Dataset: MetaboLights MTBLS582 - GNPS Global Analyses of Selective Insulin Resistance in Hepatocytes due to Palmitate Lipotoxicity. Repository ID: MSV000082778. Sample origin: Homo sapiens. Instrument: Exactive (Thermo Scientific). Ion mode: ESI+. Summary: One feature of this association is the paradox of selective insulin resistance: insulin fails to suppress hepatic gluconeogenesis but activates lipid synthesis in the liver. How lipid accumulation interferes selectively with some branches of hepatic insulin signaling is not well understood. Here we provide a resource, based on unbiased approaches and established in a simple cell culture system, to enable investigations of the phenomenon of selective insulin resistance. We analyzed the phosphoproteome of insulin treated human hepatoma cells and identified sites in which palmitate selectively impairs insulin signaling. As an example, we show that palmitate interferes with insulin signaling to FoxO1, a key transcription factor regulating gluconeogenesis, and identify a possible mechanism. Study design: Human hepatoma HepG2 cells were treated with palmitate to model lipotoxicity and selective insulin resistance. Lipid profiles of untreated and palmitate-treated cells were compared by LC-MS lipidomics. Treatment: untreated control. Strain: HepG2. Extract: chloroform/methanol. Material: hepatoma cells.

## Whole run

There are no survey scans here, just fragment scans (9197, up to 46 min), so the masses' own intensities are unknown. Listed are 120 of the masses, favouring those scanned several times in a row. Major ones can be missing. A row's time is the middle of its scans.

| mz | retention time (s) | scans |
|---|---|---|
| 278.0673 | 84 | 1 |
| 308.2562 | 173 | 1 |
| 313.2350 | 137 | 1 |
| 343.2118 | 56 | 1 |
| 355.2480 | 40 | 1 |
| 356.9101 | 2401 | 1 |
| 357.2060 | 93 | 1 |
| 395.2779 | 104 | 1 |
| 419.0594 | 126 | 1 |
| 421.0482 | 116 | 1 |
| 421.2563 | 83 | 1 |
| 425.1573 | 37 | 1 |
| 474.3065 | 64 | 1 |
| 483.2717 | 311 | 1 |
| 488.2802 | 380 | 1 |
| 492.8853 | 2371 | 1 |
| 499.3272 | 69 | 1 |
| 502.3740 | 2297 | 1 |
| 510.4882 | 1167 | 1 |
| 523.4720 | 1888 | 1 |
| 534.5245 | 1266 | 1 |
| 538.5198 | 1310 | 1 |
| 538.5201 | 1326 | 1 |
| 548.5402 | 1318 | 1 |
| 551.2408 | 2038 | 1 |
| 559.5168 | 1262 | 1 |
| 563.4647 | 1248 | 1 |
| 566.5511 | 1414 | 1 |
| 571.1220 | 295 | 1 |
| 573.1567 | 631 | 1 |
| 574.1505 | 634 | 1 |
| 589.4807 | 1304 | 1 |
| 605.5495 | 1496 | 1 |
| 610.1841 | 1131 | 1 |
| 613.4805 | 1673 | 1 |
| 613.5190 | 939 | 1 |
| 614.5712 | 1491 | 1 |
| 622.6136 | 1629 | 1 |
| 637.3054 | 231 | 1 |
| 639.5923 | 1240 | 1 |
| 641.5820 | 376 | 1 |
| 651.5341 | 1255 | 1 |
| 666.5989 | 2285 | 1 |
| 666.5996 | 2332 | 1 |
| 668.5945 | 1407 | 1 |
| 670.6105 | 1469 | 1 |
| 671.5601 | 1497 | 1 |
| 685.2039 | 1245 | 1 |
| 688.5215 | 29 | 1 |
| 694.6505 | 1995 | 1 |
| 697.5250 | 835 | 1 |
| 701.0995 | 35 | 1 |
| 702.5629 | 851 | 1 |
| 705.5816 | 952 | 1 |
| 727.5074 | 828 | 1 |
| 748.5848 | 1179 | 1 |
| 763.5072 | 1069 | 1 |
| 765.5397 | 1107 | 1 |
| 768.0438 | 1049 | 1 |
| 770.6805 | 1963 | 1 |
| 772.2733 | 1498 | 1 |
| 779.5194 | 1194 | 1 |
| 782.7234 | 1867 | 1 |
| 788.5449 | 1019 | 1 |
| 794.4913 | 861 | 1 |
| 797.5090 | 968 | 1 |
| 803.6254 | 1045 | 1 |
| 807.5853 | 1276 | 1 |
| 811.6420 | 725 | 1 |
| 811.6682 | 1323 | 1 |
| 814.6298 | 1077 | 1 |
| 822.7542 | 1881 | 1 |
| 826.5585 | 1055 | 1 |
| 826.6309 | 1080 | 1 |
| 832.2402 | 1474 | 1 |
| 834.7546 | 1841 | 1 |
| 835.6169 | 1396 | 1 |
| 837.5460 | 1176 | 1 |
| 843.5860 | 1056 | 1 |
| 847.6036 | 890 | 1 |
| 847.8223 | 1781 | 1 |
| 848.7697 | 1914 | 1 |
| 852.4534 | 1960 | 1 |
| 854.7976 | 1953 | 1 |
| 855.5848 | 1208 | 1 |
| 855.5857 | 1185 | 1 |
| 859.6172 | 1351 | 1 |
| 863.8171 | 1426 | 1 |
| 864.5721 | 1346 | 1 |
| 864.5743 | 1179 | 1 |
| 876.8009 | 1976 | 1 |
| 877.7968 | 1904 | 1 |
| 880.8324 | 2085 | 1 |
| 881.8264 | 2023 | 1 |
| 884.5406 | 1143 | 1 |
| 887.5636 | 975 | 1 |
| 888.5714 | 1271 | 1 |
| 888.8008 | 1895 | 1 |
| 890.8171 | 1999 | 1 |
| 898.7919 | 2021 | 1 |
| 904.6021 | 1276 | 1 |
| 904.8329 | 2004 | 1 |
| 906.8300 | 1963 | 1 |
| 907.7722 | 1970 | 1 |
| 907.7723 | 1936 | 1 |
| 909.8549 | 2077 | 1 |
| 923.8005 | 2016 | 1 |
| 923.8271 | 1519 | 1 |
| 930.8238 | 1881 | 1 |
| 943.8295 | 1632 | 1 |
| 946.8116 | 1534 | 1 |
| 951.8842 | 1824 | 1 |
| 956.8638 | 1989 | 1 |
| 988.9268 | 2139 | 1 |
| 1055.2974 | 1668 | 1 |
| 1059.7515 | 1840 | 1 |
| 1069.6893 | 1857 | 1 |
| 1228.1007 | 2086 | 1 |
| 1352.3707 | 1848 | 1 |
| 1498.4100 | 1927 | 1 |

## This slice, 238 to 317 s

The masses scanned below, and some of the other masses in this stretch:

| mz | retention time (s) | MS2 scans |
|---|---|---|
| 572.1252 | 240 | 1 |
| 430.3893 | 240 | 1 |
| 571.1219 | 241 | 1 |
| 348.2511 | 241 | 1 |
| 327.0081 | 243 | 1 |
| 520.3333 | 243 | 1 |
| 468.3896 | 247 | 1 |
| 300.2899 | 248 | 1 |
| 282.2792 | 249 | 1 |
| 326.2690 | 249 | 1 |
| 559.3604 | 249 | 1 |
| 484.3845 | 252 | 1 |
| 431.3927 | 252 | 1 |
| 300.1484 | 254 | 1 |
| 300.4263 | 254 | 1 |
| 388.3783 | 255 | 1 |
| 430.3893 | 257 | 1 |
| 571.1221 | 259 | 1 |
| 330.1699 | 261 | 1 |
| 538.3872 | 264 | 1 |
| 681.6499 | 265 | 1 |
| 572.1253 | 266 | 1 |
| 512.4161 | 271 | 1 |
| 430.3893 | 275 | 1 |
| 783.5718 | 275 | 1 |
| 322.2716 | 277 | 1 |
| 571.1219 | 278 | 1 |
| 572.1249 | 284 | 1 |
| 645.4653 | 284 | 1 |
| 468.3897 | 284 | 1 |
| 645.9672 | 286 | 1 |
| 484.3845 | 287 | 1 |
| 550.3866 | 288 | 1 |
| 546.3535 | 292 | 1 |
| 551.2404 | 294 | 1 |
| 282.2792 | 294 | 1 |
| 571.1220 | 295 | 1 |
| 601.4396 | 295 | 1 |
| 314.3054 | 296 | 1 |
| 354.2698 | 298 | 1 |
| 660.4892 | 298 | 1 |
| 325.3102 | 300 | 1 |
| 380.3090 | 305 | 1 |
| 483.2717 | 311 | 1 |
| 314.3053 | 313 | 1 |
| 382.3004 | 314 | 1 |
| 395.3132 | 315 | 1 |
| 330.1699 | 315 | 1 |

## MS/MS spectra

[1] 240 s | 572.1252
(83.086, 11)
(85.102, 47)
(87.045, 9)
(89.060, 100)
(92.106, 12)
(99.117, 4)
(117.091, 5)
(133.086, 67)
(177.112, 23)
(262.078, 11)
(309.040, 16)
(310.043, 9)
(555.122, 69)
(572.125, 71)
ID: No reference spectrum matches. No formula scored well. Fragments with one fitting formula: 133.086 C6H13O3+, 89.060 C4H9O2+, 87.045 C4H7O2+, 85.102 C6H13+, 83.086 C6H11+. Often a marker: 133.086 (polyethylene glycol unit), 89.060 (polyethylene glycol unit); isomers are possible.

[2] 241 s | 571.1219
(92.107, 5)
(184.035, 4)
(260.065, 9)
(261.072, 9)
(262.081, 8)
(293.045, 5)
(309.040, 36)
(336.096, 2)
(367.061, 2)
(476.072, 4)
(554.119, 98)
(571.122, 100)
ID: Best ion formula, uncertain: C36H27OS3+.

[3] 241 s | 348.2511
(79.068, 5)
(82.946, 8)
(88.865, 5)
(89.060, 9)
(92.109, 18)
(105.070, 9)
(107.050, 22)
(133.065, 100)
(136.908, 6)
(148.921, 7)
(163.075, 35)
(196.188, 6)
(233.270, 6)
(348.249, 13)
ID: Tentatively the lipid FA 17:1 amide of glycine (C19H35NO3, [M+Na]+). Another ion of the same compound would help confirm this. Estimated probability 0.65.
Fragment ions: 105.070 C8H9+; 107.050 C7H7O+; 133.065 C9H9O+; 163.075 C10H11O2+; 348.249 precursor

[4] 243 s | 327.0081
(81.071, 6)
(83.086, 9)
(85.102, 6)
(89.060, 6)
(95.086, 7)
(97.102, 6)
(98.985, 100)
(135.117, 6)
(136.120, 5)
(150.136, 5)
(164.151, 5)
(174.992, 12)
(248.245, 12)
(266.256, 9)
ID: Likely formula C9H18Cl3O4P ([M+H]+, ion C9H19Cl3O4P+).

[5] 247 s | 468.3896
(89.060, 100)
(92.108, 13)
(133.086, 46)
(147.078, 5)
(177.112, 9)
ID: Likely formula C24H50O7 ([M+NH4]+, ion C24H54NO7+). Estimated probability 0.72. Likely class: Organooxygen compounds. A better scan would help confirm this.
Structure candidates for C24H50O7 [M+NH4]+, most likely first: Hexaethylene glycol monododecyl ether, CCCCCCCCCCCCOCCOCCOCCOCCOCCOCCO, p=0.10; CCCCCCCCCCC(C)OCCOCCOCCOCCOCCOCCO (in silico), p=0.07; CC(C)CC(C)CC(CC(C)C)OCCOCCOCCOCCOCCOCCO, p=0.03; other, p=0.80

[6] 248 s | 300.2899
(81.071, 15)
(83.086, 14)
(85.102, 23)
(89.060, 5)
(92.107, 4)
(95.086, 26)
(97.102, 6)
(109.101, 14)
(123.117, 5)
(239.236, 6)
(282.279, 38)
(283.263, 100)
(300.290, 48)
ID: The ion is C18H38NO2+.

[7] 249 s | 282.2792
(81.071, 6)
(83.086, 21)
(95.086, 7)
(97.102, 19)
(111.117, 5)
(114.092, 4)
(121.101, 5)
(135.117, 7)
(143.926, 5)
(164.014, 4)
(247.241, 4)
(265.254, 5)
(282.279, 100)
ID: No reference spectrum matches. No formula scored well. Mass differences fit NH3 to 265.254. Fragments with one fitting formula: 114.092 C6H12NO+, 111.117 C8H15+, 97.102 C7H13+, 95.086 C7H11+.

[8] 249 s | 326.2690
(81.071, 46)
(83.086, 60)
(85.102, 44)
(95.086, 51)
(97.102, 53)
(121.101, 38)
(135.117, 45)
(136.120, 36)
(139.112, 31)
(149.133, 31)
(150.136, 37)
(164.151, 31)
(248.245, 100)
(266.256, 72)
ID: The ion is C19H36NO3+. Estimated probability 0.98.
Fragment ions: 81.071 C6H9+; 83.086 C6H11+; 85.102 C6H13+; 95.086 C7H11+; 97.102 C7H13+; 121.101 C9H13+; 135.117 C10H15+; 139.112 C9H15O+; 149.133 C11H17+

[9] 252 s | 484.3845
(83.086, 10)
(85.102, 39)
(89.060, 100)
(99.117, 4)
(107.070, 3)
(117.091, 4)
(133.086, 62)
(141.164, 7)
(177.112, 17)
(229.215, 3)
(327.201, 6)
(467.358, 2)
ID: Tentatively CCCCCCCCCCOCCOCCOCCOCCOCCOCCOCCO or a related isomer (C24H50O8, [M+NH4]+). Estimated probability 0.54.
Fragment ions: 83.086 C6H11+; 85.102 C6H13+; 89.060 C4H9O2+; 99.117 C7H15+; 133.086 C6H13O3+; 141.164 C10H21+; 177.112 C8H17O4+

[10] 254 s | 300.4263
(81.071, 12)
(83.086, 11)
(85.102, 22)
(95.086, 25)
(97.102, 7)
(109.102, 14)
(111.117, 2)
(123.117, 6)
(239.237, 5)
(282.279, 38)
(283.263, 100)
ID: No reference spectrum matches. No formula scored well. Fragments with one fitting formula: 97.102 C7H13+, 95.086 C7H11+, 85.102 C6H13+, 83.086 C6H11+, 81.071 C6H9+.

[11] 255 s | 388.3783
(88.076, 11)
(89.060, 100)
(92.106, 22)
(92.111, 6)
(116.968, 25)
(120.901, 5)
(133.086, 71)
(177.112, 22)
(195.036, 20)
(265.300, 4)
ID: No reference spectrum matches. No formula scored well. Fragments with one fitting formula: 89.060 C4H9O2+, 88.076 C4H10NO+. Often a marker: 89.060 (polyethylene glycol unit); isomers are possible.

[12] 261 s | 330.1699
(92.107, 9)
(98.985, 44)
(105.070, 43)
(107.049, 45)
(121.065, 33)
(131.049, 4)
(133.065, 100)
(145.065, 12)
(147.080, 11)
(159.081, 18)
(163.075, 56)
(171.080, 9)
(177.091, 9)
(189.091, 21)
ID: Tentatively c1cc(OCC2CO2)ccc1Cc1ccc(OCC2CO2)cc1 or a related isomer (C19H20O4, [M+NH4]+). Estimated probability 0.57.
Fragment ions: 105.070 C8H9+; 107.049 C7H7O+; 121.065 C8H9O+; 131.049 C9H7O+; 133.065 C9H9O+; 145.065 C10H9O+; 147.080 C10H11O+; 159.081 C11H11O+; 163.075 C10H11O2+; 177.091 C11H13O2+; 189.091 C12H13O2+
Structure candidates for C19H20O4 [M+NH4]+, most likely first: c1cc(OCC2CO2)ccc1Cc1ccc(OCC2CO2)cc1, p=0.15; c1ccc(OCC2CO2)c(Cc2ccccc2OCC2CO2)c1, p=0.12; c1ccc(OCC2CO2)c(Cc2ccc(OCC3CO3)cc2)c1, p=0.07; other, p=0.66

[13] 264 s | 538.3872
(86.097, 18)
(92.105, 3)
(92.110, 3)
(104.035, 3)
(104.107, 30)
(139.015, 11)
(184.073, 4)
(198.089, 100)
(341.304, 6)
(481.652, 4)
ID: Likely formula C27H56NO7P ([M+H]+, ion C27H57NO7P+). Estimated probability 0.86. Likely class: Glycerophospholipids.
Fragment ions: 86.097 C5H12N+; 104.107 C5H14NO+; 139.015 C3H8O4P+; 198.089 C10H14O4+•
Structure candidates, most likely first: CCCCCCCCCCCCCCCCOCC(COP(=O)([O-])OCCC[N+](C)(C)C)OC(C)=O as [M+H]+, p=0.07; CCCCCCCCCCCCCCCCOCC(COP(=O)(OC)OCC[N+](C)(C)C)OC(C)=O as [M]+, p=0.04; CCCCCCCCCCCCCCCCCC(=O)OCC(O)COP(=O)([O-])OCCC[N+](C)(C)C as [M+H]+, p=0.04; other, p=0.85

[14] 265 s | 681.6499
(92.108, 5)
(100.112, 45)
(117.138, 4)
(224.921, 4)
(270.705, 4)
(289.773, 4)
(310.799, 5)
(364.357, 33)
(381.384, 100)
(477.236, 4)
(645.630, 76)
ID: The ion is C42H85N2O4+.

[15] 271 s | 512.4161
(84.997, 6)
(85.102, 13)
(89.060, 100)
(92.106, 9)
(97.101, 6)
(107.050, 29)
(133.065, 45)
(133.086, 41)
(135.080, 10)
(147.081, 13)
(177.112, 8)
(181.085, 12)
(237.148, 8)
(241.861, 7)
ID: Best ion formula, uncertain: C26H58NO8+. This spectrum alone may not be enough to confirm it. Estimated probability 0.71.
Fragment ions: 85.102 C6H13+; 89.060 C4H9O2+; 97.101 C7H13+; 107.050 C7H7O+; 133.065 C9H9O+; 133.086 C6H13O3+; 135.080 C9H11O+; 147.081 C10H11O+; 177.112 C8H17O4+
Structure candidates for C26H54O8 [M+NH4]+, most likely first: Dodecylheptaglycol, CCCCCCCCCCCCOCCOCCOCCOCCOCCOCCOCCO, p=0.45; other, p=0.55

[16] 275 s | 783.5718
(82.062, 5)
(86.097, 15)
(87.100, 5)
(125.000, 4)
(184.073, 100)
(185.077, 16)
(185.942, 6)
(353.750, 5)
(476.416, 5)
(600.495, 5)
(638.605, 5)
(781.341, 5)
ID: Best ion formula, uncertain: C42H82NNaO8P+. Estimated probability 0.88. Likely class: Glycerophospholipids. What was isolated is the M+1 isotope of that ion.

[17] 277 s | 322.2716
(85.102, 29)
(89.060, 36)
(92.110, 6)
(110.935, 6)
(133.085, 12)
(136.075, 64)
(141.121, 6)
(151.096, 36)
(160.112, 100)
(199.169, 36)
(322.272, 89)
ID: The ion is C18H37NNaO2+. Another ion of the same compound would help confirm this.

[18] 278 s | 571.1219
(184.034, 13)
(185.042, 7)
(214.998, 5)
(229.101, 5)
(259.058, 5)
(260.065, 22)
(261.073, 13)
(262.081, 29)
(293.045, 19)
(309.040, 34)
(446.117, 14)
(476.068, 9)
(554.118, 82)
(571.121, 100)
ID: Best ion formula, uncertain: C36H27OS3+.

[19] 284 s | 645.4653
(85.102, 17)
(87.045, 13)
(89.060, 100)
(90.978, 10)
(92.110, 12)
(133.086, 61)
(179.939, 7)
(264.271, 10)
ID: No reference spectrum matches. No formula scored well. Fragments with one fitting formula: 133.086 C6H13O3+, 89.060 C4H9O2+, 87.045 C4H7O2+, 85.102 C6H13+. Often a marker: 133.086 (polyethylene glycol unit), 89.060 (polyethylene glycol unit); isomers are possible.

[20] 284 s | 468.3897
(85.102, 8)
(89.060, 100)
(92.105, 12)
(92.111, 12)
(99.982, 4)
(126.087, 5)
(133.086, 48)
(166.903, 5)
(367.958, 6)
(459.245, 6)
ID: Likely formula C24H50O7 ([M+NH4]+, ion C24H54NO7+). Estimated probability 0.73.
Fragment ions: 85.102 C6H13+
Structure candidates for C24H50O7 [M+NH4]+, most likely first: Hexaethylene glycol monododecyl ether, CCCCCCCCCCCCOCCOCCOCCOCCOCCOCCO, p=0.31; other, p=0.69

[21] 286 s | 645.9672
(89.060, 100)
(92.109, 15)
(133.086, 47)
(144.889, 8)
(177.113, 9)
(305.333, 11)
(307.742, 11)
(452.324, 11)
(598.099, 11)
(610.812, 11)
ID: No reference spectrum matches. No formula scored well. Fragments with one fitting formula: 133.086 C6H13O3+, 89.060 C4H9O2+. Often a marker: 133.086 (polyethylene glycol unit), 89.060 (polyethylene glycol unit); isomers are possible.

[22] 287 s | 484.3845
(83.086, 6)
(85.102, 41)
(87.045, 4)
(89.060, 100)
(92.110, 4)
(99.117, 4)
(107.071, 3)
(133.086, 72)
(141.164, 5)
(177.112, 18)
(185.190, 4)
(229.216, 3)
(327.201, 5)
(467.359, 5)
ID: Tentatively CCCCCCCCCCOCCOCCOCCOCCOCCOCCOCCO or a related isomer (C24H50O8, [M+NH4]+). Estimated probability 0.54.
Fragment ions: 83.086 C6H11+; 85.102 C6H13+; 87.045 C4H7O2+; 89.060 C4H9O2+; 133.086 C6H13O3+; 141.164 C10H21+; 177.112 C8H17O4+; 467.359 C24H51O8+

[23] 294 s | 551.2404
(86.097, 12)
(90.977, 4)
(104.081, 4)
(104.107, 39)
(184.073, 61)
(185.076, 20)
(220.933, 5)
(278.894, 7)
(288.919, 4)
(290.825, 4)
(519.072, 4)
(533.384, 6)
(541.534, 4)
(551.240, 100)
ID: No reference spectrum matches. No formula scored well. Fragments with one fitting formula: 104.107 C5H14NO+, 86.097 C5H12N+. Often a marker: 104.107 (choline); isomers are possible.

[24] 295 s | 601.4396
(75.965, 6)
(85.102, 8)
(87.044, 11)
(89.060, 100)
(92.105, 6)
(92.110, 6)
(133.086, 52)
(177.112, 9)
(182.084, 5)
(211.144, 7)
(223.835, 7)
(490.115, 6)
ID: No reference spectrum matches. No formula scored well. Fragments with one fitting formula: 133.086 C6H13O3+, 89.060 C4H9O2+, 87.044 C4H7O2+, 85.102 C6H13+. Often a marker: 133.086 (polyethylene glycol unit), 89.060 (polyethylene glycol unit); isomers are possible.

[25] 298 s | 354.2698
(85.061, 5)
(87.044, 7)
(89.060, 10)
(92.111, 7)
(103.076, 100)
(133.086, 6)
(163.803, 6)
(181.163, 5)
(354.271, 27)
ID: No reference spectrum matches. No formula scored well. Fragments with one fitting formula: 133.086 C6H13O3+, 103.076 C5H11O2+, 89.060 C4H9O2+, 87.044 C4H7O2+.

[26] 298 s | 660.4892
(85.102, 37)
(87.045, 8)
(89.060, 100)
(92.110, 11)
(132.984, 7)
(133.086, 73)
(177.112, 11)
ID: Tentatively CCCCCCCCCCOCCOCCOCCOCCOCCOCCOCCOCCOCCOCCOCCO or a related isomer (C32H66O12, [M+NH4]+). Estimated probability 0.52.
Fragment ions: 85.102 C6H13+; 87.045 C4H7O2+; 89.060 C4H9O2+; 133.086 C6H13O3+; 177.112 C8H17O4+
Structure candidates for C32H66O12 [M+NH4]+, most likely first: CCCCCCCCCCOCCOCCOCCOCCOCCOCCOCCOCCOCCOCCOCCO, p=0.35; other, p=0.65

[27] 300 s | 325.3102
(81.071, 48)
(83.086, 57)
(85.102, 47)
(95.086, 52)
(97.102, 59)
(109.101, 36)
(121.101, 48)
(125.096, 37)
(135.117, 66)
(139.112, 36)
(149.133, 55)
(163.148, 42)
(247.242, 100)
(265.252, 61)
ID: The ion is C21H41O2+. Estimated probability 1.00.
Fragment ions: 81.071 C6H9+; 83.086 C6H11+; 85.102 C6H13+; 95.086 C7H11+; 97.102 C7H13+; 109.101 C8H13+; 121.101 C9H13+; 125.096 C8H13O+; 135.117 C10H15+; 139.112 C9H15O+; 149.133 C11H17+; 163.148 C12H19+

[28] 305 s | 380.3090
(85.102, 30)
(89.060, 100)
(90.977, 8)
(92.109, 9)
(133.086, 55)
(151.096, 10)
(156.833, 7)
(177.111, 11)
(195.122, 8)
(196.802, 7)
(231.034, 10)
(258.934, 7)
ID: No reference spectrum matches. No formula scored well. Fragments with one fitting formula: 89.060 C4H9O2+, 85.102 C6H13+. Often a marker: 89.060 (polyethylene glycol unit); isomers are possible.

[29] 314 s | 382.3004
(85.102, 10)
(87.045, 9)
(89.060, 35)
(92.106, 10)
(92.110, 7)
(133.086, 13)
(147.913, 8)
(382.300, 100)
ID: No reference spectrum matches. No formula scored well. Fragments with one fitting formula: 133.086 C6H13O3+, 89.060 C4H9O2+, 87.045 C4H7O2+, 85.102 C6H13+. Often a marker: 133.086 (polyethylene glycol unit), 89.060 (polyethylene glycol unit); isomers are possible.

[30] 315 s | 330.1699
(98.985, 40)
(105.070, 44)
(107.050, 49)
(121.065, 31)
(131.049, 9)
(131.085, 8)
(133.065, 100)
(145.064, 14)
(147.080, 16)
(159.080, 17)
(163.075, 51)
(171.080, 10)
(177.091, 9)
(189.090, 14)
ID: Tentatively c1cc(OCC2CO2)ccc1Cc1ccc(OCC2CO2)cc1 or a related isomer (C19H20O4, [M+NH4]+). Estimated probability 0.57. Likely class: Benzene and substituted derivatives.
Fragment ions: 105.070 C8H9+; 107.050 C7H7O+; 121.065 C8H9O+; 131.049 C9H7O+; 131.085 C10H11+; 133.065 C9H9O+; 145.064 C10H9O+; 147.080 C10H11O+; 159.080 C11H11O+; 163.075 C10H11O2+; 177.091 C11H13O2+
Structure candidates for C19H20O4 [M+NH4]+, most likely first: c1cc(OCC2CO2)ccc1Cc1ccc(OCC2CO2)cc1, p=0.15; c1ccc(OCC2CO2)c(Cc2ccccc2OCC2CO2)c1, p=0.12; c1ccc(OCC2CO2)c(Cc2ccc(OCC3CO3)cc2)c1, p=0.07; other, p=0.66

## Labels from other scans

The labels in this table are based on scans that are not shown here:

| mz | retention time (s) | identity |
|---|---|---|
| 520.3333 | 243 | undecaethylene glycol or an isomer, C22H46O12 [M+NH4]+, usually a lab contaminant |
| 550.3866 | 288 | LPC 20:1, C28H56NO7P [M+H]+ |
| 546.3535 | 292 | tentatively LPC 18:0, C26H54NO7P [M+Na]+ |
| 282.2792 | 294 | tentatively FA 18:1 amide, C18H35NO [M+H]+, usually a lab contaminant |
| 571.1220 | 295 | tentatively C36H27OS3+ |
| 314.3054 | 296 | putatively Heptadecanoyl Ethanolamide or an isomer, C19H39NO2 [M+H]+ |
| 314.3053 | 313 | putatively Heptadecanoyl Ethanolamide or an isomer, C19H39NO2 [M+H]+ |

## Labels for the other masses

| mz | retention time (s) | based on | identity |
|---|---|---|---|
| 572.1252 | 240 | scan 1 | not assigned |
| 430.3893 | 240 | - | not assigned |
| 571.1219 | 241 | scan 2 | tentatively C36H27OS3+ |
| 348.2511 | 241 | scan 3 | tentatively FA 17:1 amide of glycine, C19H35NO3 [M+Na]+ |
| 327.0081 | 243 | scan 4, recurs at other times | probably C9H18Cl3O4P [M+H]+ (perhaps background, or a peak's tail) |
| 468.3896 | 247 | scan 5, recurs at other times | probably C24H50O7 [M+NH4]+ (perhaps background, or a peak's tail) |
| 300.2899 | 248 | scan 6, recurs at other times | probably C18H38NO2+ (perhaps background, or a peak's tail) |
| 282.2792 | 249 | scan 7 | not assigned |
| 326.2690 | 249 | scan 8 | C19H36NO3+ |
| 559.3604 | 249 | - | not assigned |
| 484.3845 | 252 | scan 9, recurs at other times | tentatively CCCCCCCCCCOCCOCCOCCOCCOCCOCCOCCO or an isomer, C24H50O8 [M+NH4]+, usually a lab contaminant (perhaps background, or a peak's tail) |
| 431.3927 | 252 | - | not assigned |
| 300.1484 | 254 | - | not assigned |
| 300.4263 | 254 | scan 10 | not assigned |
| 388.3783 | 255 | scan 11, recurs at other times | not assigned (perhaps background, or a peak's tail) |
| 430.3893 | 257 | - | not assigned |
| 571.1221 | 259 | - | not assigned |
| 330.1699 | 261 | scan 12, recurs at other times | tentatively c1cc(OCC2CO2)ccc1Cc1ccc(OCC2CO2)cc1 or an isomer, C19H20O4 [M+NH4]+, usually a lab contaminant (perhaps background, or a peak's tail) |
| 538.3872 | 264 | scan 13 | probably C27H56NO7P [M+H]+ |
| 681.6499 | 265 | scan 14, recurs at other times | probably C42H85N2O4+ (perhaps background, or a peak's tail) |
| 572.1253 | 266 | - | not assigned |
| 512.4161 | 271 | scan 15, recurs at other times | tentatively C26H58NO8+ (perhaps background, or a peak's tail) |
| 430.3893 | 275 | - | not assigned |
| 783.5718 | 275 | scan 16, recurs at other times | perhaps an isotope peak of C42H82NNaO8P+ (perhaps background, or a peak's tail) |
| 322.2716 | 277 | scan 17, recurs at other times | probably C18H37NNaO2+ (perhaps background, or a peak's tail) |
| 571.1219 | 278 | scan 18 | tentatively C36H27OS3+ |
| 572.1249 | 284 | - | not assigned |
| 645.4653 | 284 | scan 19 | not assigned |
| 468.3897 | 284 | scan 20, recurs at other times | probably C24H50O7 [M+NH4]+ (perhaps background, or a peak's tail) |
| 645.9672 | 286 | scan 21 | not assigned |
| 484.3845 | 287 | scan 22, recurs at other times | tentatively CCCCCCCCCCOCCOCCOCCOCCOCCOCCOCCO or an isomer, C24H50O8 [M+NH4]+, usually a lab contaminant (perhaps background, or a peak's tail) |
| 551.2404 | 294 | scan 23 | not assigned |
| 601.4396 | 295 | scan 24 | not assigned |
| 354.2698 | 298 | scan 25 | not assigned |
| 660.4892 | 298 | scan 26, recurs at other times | tentatively CCCCCCCCCCOCCOCCOCCOCCOCCOCCOCCOCCOCCOCCOCCO or an isomer, C32H66O12 [M+NH4]+, usually a lab contaminant (perhaps background, or a peak's tail) |
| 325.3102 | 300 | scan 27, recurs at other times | C21H41O2+ (perhaps background, or a peak's tail) |
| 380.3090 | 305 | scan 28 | not assigned |
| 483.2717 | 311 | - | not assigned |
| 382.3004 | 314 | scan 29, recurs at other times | not assigned (perhaps background, or a peak's tail) |
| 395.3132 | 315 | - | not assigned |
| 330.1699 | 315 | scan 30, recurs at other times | tentatively c1cc(OCC2CO2)ccc1Cc1ccc(OCC2CO2)cc1 or an isomer, C19H20O4 [M+NH4]+, usually a lab contaminant (perhaps background, or a peak's tail) |